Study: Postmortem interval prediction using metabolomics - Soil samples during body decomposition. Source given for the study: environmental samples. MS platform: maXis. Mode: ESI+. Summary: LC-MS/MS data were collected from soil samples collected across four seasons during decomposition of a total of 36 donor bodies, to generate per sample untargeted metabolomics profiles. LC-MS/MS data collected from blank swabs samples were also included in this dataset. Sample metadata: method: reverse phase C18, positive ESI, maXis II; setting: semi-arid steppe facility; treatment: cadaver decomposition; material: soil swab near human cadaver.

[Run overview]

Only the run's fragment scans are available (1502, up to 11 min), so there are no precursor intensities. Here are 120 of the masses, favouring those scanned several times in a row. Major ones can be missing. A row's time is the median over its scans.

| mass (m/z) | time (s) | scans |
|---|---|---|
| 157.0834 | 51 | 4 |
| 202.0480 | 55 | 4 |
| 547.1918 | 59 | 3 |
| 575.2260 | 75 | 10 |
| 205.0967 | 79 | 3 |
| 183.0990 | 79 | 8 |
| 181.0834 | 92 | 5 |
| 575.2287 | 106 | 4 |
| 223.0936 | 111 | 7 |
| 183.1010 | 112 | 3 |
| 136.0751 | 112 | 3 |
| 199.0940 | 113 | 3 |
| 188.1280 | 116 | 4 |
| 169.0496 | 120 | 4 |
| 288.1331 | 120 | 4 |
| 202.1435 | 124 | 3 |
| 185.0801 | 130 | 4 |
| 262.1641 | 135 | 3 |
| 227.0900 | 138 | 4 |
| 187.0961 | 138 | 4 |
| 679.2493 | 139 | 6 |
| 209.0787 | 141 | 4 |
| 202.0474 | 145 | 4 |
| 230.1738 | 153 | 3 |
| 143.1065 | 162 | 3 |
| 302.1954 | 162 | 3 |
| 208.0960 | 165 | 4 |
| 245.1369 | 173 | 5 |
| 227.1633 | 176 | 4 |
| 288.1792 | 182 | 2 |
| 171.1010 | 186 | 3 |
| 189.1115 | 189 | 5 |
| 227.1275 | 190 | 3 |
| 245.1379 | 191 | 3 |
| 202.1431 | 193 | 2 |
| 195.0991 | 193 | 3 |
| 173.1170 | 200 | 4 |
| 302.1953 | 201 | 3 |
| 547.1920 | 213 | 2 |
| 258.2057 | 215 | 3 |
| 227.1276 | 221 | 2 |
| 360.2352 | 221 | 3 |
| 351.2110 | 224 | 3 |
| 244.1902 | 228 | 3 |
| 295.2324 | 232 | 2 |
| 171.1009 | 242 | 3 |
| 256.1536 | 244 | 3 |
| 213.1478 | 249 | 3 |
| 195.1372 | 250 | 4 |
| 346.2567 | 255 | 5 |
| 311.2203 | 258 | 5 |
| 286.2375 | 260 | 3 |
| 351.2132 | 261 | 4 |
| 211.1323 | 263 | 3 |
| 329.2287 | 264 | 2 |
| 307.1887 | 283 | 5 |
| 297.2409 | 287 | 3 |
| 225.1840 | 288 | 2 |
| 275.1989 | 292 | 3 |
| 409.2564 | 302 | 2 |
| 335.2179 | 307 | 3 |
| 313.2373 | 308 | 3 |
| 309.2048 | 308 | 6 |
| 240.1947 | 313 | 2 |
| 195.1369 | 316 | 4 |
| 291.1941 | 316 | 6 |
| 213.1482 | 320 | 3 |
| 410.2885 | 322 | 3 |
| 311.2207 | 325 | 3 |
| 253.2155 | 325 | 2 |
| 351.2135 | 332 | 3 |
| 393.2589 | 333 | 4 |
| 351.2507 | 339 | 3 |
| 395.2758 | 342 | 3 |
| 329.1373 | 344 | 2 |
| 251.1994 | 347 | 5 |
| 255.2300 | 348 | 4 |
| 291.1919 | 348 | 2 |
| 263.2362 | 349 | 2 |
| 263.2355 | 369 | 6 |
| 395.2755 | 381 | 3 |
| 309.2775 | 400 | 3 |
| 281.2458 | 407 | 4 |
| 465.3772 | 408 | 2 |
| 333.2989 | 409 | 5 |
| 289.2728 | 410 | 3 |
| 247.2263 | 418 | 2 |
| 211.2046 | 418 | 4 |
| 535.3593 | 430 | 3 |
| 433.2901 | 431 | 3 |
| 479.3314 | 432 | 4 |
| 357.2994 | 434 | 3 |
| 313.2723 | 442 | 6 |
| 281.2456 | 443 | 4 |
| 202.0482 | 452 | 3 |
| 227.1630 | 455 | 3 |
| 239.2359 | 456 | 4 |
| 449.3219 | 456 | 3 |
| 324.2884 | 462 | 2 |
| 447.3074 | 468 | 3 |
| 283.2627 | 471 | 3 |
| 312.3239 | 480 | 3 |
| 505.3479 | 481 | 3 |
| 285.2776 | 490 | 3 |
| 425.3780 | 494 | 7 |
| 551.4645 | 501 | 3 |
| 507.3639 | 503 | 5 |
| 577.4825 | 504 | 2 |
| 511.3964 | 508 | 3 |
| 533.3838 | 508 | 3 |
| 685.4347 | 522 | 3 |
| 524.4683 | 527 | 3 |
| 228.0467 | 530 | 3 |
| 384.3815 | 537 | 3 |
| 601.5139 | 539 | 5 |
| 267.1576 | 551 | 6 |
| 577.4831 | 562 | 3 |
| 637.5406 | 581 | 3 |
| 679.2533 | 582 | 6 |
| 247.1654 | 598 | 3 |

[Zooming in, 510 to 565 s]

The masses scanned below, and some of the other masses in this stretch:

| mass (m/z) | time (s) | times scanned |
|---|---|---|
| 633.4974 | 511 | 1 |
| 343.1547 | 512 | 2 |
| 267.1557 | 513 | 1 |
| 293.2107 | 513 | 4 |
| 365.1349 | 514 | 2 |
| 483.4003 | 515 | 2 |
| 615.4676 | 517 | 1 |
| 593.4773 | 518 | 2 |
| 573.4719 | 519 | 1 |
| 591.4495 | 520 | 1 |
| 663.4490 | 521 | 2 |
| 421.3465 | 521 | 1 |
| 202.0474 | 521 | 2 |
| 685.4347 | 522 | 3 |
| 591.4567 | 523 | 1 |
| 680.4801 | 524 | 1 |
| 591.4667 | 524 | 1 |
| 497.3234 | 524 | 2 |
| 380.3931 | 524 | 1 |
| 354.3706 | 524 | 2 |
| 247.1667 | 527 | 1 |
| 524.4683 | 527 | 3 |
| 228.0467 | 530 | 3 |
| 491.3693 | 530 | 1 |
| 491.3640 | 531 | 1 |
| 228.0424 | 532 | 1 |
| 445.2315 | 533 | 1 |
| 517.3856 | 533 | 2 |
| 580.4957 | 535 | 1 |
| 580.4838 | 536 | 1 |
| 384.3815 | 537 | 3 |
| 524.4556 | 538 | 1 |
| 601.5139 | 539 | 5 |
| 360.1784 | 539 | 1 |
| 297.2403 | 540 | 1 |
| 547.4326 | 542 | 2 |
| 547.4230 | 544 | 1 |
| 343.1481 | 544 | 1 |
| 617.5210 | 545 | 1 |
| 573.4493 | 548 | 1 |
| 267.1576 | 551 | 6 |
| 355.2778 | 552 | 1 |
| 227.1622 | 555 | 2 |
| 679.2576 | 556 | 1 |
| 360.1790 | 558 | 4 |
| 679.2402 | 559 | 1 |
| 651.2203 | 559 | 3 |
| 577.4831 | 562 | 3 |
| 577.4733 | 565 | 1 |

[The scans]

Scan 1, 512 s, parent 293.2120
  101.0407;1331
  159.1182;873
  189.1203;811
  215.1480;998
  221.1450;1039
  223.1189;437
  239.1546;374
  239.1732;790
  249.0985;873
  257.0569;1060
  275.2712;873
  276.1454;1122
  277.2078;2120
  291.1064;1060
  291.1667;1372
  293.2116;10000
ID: Ion formula probably C18H29O3+. This scan alone may not settle the call.

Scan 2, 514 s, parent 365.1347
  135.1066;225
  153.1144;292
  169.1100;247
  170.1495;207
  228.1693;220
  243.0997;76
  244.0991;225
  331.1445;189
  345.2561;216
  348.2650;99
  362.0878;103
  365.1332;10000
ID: Ion formula probably C20H22NaO5+. Another ion of the same compound would help confirm this.

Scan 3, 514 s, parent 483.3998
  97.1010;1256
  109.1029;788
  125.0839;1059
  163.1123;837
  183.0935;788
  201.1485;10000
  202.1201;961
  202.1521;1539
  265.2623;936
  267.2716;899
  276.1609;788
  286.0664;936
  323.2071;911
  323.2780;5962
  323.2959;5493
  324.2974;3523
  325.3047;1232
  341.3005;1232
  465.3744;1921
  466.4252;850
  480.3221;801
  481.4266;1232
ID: Small ions: 109.1029 C8H13+, 97.1010 C7H13+.

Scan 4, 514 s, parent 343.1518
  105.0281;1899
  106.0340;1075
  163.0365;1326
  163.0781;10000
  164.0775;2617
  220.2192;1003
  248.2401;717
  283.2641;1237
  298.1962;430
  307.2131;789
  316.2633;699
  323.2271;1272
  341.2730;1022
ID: The ion is C20H23O5+. This scan alone may not settle the call. Much of the strong signal is not assigned to this ion.

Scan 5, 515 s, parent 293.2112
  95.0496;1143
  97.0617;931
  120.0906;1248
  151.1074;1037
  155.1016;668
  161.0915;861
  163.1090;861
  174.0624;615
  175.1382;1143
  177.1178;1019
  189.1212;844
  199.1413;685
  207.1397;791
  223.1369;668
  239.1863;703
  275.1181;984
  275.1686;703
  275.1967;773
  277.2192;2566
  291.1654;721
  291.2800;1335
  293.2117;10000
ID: Ion formula probably C18H29O3+. This scan alone may not settle the call.

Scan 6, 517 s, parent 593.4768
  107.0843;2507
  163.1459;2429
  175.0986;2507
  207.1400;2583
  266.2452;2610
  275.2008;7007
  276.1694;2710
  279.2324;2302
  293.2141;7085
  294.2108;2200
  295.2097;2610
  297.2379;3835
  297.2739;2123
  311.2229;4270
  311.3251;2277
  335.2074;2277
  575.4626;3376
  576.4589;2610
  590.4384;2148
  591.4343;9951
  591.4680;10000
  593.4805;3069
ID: Ion formula probably C36H65O6+. Much of the strong signal is not assigned to this ion.

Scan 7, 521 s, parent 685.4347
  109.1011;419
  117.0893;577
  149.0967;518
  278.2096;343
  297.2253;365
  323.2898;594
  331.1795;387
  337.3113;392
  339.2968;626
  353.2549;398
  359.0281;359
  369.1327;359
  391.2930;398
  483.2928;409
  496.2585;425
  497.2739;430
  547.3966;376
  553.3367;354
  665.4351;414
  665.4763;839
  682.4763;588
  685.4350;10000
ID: The ion is C42H63NaO4P+. Another ion of the same compound would help confirm this.

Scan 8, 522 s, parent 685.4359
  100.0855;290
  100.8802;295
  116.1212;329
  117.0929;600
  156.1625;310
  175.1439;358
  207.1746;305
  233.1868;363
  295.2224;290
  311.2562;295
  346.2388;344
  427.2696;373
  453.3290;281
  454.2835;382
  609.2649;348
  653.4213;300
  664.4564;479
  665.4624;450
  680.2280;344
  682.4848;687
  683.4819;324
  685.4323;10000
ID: The ion is C42H63NaO4P+. Another ion of the same compound would help confirm this.

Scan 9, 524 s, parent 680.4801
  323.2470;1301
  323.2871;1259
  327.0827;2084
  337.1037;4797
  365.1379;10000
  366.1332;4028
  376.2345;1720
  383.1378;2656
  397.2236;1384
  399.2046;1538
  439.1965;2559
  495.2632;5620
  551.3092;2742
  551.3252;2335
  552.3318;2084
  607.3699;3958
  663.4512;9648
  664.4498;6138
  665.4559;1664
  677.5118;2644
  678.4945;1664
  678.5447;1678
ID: Ion formula probably C42H67NO4P+. Another ion of the same compound would help confirm this.

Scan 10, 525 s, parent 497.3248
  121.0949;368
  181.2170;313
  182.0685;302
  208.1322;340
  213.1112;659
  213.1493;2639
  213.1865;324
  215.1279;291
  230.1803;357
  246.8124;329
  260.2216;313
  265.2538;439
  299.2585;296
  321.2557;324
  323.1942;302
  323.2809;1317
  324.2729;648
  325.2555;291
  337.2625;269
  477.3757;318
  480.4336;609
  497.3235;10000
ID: [M+Na]+ of C29H46O5; a weak lead is 2-[2-[(Z)-octadec-9-enoyl]oxyethoxy]ethyl benzoate, CCCCCCCCC=CCCCCCCCC(=O)OCCOCCOC(=O)c1ccccc1 or something close to it. Another ion of the same compound would help confirm this.
Peak formulas, by exact mass:
213.1493 C12H21O3+
213.1865 C13H25O2+
215.1279 C11H19O4+
265.2538 C18H33O+
299.2585 C18H35O3+
323.1942 C20H28NaO2+
325.2555 C23H33O+
497.3235 C29H46NaO5+ precursor

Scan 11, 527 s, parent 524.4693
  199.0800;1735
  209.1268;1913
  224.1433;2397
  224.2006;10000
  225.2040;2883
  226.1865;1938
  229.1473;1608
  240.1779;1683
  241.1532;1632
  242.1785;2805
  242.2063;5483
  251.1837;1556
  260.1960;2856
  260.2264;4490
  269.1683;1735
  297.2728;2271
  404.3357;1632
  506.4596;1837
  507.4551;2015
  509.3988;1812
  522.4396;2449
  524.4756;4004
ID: Ion formula probably C32H62NO4+. This scan alone may not settle the call. Much of the strong signal is not assigned to this ion.

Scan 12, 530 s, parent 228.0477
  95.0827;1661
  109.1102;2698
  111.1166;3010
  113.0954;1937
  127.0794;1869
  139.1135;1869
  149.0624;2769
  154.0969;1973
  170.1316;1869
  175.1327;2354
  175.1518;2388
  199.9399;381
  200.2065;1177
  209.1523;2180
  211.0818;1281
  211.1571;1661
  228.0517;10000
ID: No confident match or formula.

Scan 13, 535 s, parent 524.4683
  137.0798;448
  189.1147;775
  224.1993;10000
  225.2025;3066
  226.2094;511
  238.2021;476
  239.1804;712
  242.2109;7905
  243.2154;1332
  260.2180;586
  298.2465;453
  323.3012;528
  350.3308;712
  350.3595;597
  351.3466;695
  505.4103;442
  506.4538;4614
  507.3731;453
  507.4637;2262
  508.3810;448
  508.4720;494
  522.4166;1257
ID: A weak lead: Cer 32:2;O3, C32H61NO4, [M+H]+.
Peak formulas, by exact mass:
137.0798 C5H13O4+
224.1993 C14H26NO+
239.1804 C18H23+
242.2109 C14H28NO2+
506.4538 C32H60NO3+ loss of H2O

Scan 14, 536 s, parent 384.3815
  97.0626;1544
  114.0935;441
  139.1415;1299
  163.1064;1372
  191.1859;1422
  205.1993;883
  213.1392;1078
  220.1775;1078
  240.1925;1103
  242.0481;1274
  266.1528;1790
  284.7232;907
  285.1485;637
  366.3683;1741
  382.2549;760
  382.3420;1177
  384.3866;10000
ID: Ion formula probably C24H50NO2+. This scan alone may not settle the call.

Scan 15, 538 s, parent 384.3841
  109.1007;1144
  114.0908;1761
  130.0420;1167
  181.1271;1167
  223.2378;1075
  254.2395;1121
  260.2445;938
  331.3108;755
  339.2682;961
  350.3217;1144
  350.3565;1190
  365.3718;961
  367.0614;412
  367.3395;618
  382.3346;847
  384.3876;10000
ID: Ion formula probably C24H50NO2+. This scan alone may not settle the call.

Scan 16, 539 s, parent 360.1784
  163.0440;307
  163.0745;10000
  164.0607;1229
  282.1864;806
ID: [M+NH4]+ of C20H22O5; a weak lead is Di(propylene glycol) dibenzoate, CC(COCC(C)OC(=O)c1ccccc1)OC(=O)c1ccccc1 or something close to it. This scan alone may not settle the call.
Possible structures for C20H22O5 [M+NH4]+ (probability):
Di(propylene glycol) dibenzoate, CC(COCC(C)OC(=O)c1ccccc1)OC(=O)c1ccccc1: 0.26
2-(2-benzoyloxypropoxy)propyl benzoate, CC(COC(=O)c1ccccc1)OCC(C)OC(=O)c1ccccc1: 0.09
2-(1-benzoyloxypropan-2-yloxy)propyl benzoate, CC(COC(=O)c1ccccc1)OC(C)COC(=O)c1ccccc1: 0.08
3-(3-benzoyloxypropoxy)propyl benzoate, O=C(OCCCOCCCOC(=O)c1ccccc1)c1ccccc1: 0.06
something else: 0.51
Peak formulas, by exact mass:
163.0745 C10H11O2+
282.1864 C19H24NO+ loss of CH2O4

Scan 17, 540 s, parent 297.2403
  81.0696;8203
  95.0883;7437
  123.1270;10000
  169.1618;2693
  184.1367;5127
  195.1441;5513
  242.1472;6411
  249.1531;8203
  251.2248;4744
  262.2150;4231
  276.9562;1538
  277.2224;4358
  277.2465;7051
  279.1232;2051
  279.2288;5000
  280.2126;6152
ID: Neutral losses: NH3 to 280.2126, H2O to 279.2288.

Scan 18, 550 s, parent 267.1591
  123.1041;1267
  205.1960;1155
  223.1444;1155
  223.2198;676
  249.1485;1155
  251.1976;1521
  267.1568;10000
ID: Ion formula probably C15H23O4+. This scan alone may not settle the call.

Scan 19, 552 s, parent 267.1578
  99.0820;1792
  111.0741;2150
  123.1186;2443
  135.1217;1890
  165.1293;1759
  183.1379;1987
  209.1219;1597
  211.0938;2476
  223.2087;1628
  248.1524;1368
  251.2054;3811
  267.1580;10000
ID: Ion formula probably C15H23O4+. This scan alone may not settle the call.

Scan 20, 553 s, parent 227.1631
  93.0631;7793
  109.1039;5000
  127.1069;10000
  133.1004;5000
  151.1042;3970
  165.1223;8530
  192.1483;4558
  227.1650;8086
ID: Ion formula probably C13H23O3+. This scan alone may not settle the call. Much of the strong signal is not assigned to this ion.

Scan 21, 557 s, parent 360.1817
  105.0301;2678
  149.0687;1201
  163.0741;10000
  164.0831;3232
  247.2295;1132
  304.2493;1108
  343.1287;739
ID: Tentatively Di(propylene glycol) dibenzoate, CC(COCC(C)OC(=O)c1ccccc1)OC(=O)c1ccccc1 (C20H22O5, [M+NH4]+).
Possible structures for C20H22O5 [M+NH4]+ (probability):
Di(propylene glycol) dibenzoate, CC(COCC(C)OC(=O)c1ccccc1)OC(=O)c1ccccc1: 0.61
2-(2-benzoyloxypropoxy)propyl benzoate, CC(COC(=O)c1ccccc1)OCC(C)OC(=O)c1ccccc1: 0.14
2-(1-benzoyloxypropan-2-yloxy)propyl benzoate, CC(COC(=O)c1ccccc1)OC(C)COC(=O)c1ccccc1: 0.06
3-(3-benzoyloxypropoxy)propyl benzoate, O=C(OCCCOCCCOC(=O)c1ccccc1)c1ccccc1: 0.04
something else: 0.15
Peak formulas, by exact mass:
163.0741 C10H11O2+

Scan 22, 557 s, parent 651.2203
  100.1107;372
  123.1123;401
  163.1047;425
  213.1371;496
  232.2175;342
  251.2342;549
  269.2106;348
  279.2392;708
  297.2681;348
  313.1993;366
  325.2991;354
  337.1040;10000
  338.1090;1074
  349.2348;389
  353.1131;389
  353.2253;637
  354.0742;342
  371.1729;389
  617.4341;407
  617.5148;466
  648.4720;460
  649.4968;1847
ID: Ion formula probably C36H36NaO10+. This scan alone may not settle the call.

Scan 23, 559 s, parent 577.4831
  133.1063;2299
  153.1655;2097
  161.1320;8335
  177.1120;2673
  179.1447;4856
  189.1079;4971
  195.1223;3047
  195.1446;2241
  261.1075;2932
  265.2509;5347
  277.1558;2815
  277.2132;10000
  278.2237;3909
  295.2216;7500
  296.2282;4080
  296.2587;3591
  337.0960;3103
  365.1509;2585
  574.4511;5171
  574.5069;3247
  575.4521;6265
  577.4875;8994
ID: Ion formula probably C36H65O5+. Much of the strong signal is not assigned to this ion.

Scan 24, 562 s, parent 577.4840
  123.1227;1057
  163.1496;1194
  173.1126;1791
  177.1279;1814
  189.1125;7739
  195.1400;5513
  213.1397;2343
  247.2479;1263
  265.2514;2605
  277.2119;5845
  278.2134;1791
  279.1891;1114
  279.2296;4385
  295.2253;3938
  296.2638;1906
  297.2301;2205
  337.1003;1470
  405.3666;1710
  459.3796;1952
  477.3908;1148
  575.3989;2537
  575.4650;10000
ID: Ion formula probably C34H66NaO5+. Another ion of the same compound would help confirm this.
Peak formulas, by exact mass:
163.1496 C12H19+
177.1279 C12H17O+
189.1125 C9H17O4+
195.1400 C12H19O2+
277.2119 C16H30NaO2+
405.3666 C25H50NaO2+
459.3796 C28H52NaO3+
477.3908 C28H54NaO4+

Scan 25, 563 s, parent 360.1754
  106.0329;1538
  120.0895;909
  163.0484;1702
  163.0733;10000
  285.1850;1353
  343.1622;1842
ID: The ion is C20H26NO5+. This scan alone may not settle the call. Much of the strong signal is not assigned to this ion.

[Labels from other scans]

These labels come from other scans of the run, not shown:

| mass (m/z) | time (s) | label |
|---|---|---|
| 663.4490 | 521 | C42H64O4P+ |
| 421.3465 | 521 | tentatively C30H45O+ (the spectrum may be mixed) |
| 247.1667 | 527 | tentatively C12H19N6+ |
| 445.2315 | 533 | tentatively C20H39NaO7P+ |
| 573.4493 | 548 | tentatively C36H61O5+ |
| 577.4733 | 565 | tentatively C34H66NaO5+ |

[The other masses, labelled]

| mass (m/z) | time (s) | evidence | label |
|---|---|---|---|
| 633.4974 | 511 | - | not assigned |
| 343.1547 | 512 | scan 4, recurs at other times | probably C20H23O5+ (the spectrum may be mixed) (perhaps background, or a peak's tail) |
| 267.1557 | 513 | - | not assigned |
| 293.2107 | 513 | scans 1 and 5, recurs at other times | tentatively C18H29O3+ (perhaps background, or a peak's tail) |
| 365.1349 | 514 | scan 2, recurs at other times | tentatively C20H22NaO5+ (perhaps background, or a peak's tail) |
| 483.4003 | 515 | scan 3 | not assigned |
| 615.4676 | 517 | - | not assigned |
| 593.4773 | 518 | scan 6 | tentatively C36H65O6+ (the spectrum may be mixed) |
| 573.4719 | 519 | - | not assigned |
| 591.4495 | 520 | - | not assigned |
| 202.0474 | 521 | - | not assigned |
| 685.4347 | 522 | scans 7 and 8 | probably C42H63NaO4P+ |
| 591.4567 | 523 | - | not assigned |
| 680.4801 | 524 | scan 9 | tentatively C42H67NO4P+ |
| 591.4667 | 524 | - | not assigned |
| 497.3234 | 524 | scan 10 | tentatively 2-[2-[(Z)-octadec-9-enoyl]oxyethoxy]ethyl benzoate or an isomer, C29H46O5 [M+Na]+, usually a lab contaminant |
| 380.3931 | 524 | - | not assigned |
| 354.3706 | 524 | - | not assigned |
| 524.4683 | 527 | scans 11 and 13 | tentatively Cer 32:2;O3, C32H61NO4 [M+H]+ |
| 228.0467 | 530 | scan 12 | not assigned |
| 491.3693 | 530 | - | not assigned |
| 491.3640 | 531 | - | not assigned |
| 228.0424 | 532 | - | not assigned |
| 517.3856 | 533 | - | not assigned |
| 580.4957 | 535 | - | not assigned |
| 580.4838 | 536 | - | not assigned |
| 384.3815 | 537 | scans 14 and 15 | tentatively C24H50NO2+ |
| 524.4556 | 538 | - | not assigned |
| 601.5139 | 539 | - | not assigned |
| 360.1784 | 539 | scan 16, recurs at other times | tentatively Di(propylene glycol) dibenzoate or an isomer, C20H22O5 [M+NH4]+, usually a lab contaminant (perhaps background, or a peak's tail) |
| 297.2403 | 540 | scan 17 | not assigned |
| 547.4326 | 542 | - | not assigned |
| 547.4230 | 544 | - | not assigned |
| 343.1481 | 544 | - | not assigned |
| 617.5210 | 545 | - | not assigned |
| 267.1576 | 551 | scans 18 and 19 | tentatively C15H23O4+ |
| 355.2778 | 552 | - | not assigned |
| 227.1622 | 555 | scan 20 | tentatively C13H23O3+ (the spectrum may be mixed) |
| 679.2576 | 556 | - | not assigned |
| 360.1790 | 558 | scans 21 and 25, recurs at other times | tentatively Di(propylene glycol) dibenzoate, C20H22O5 [M+NH4]+, usually a lab contaminant (perhaps background, or a peak's tail) |
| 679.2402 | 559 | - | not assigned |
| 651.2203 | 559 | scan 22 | tentatively C36H36NaO10+ |
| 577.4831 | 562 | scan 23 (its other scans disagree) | tentatively C36H65O5+ (the spectrum may be mixed) |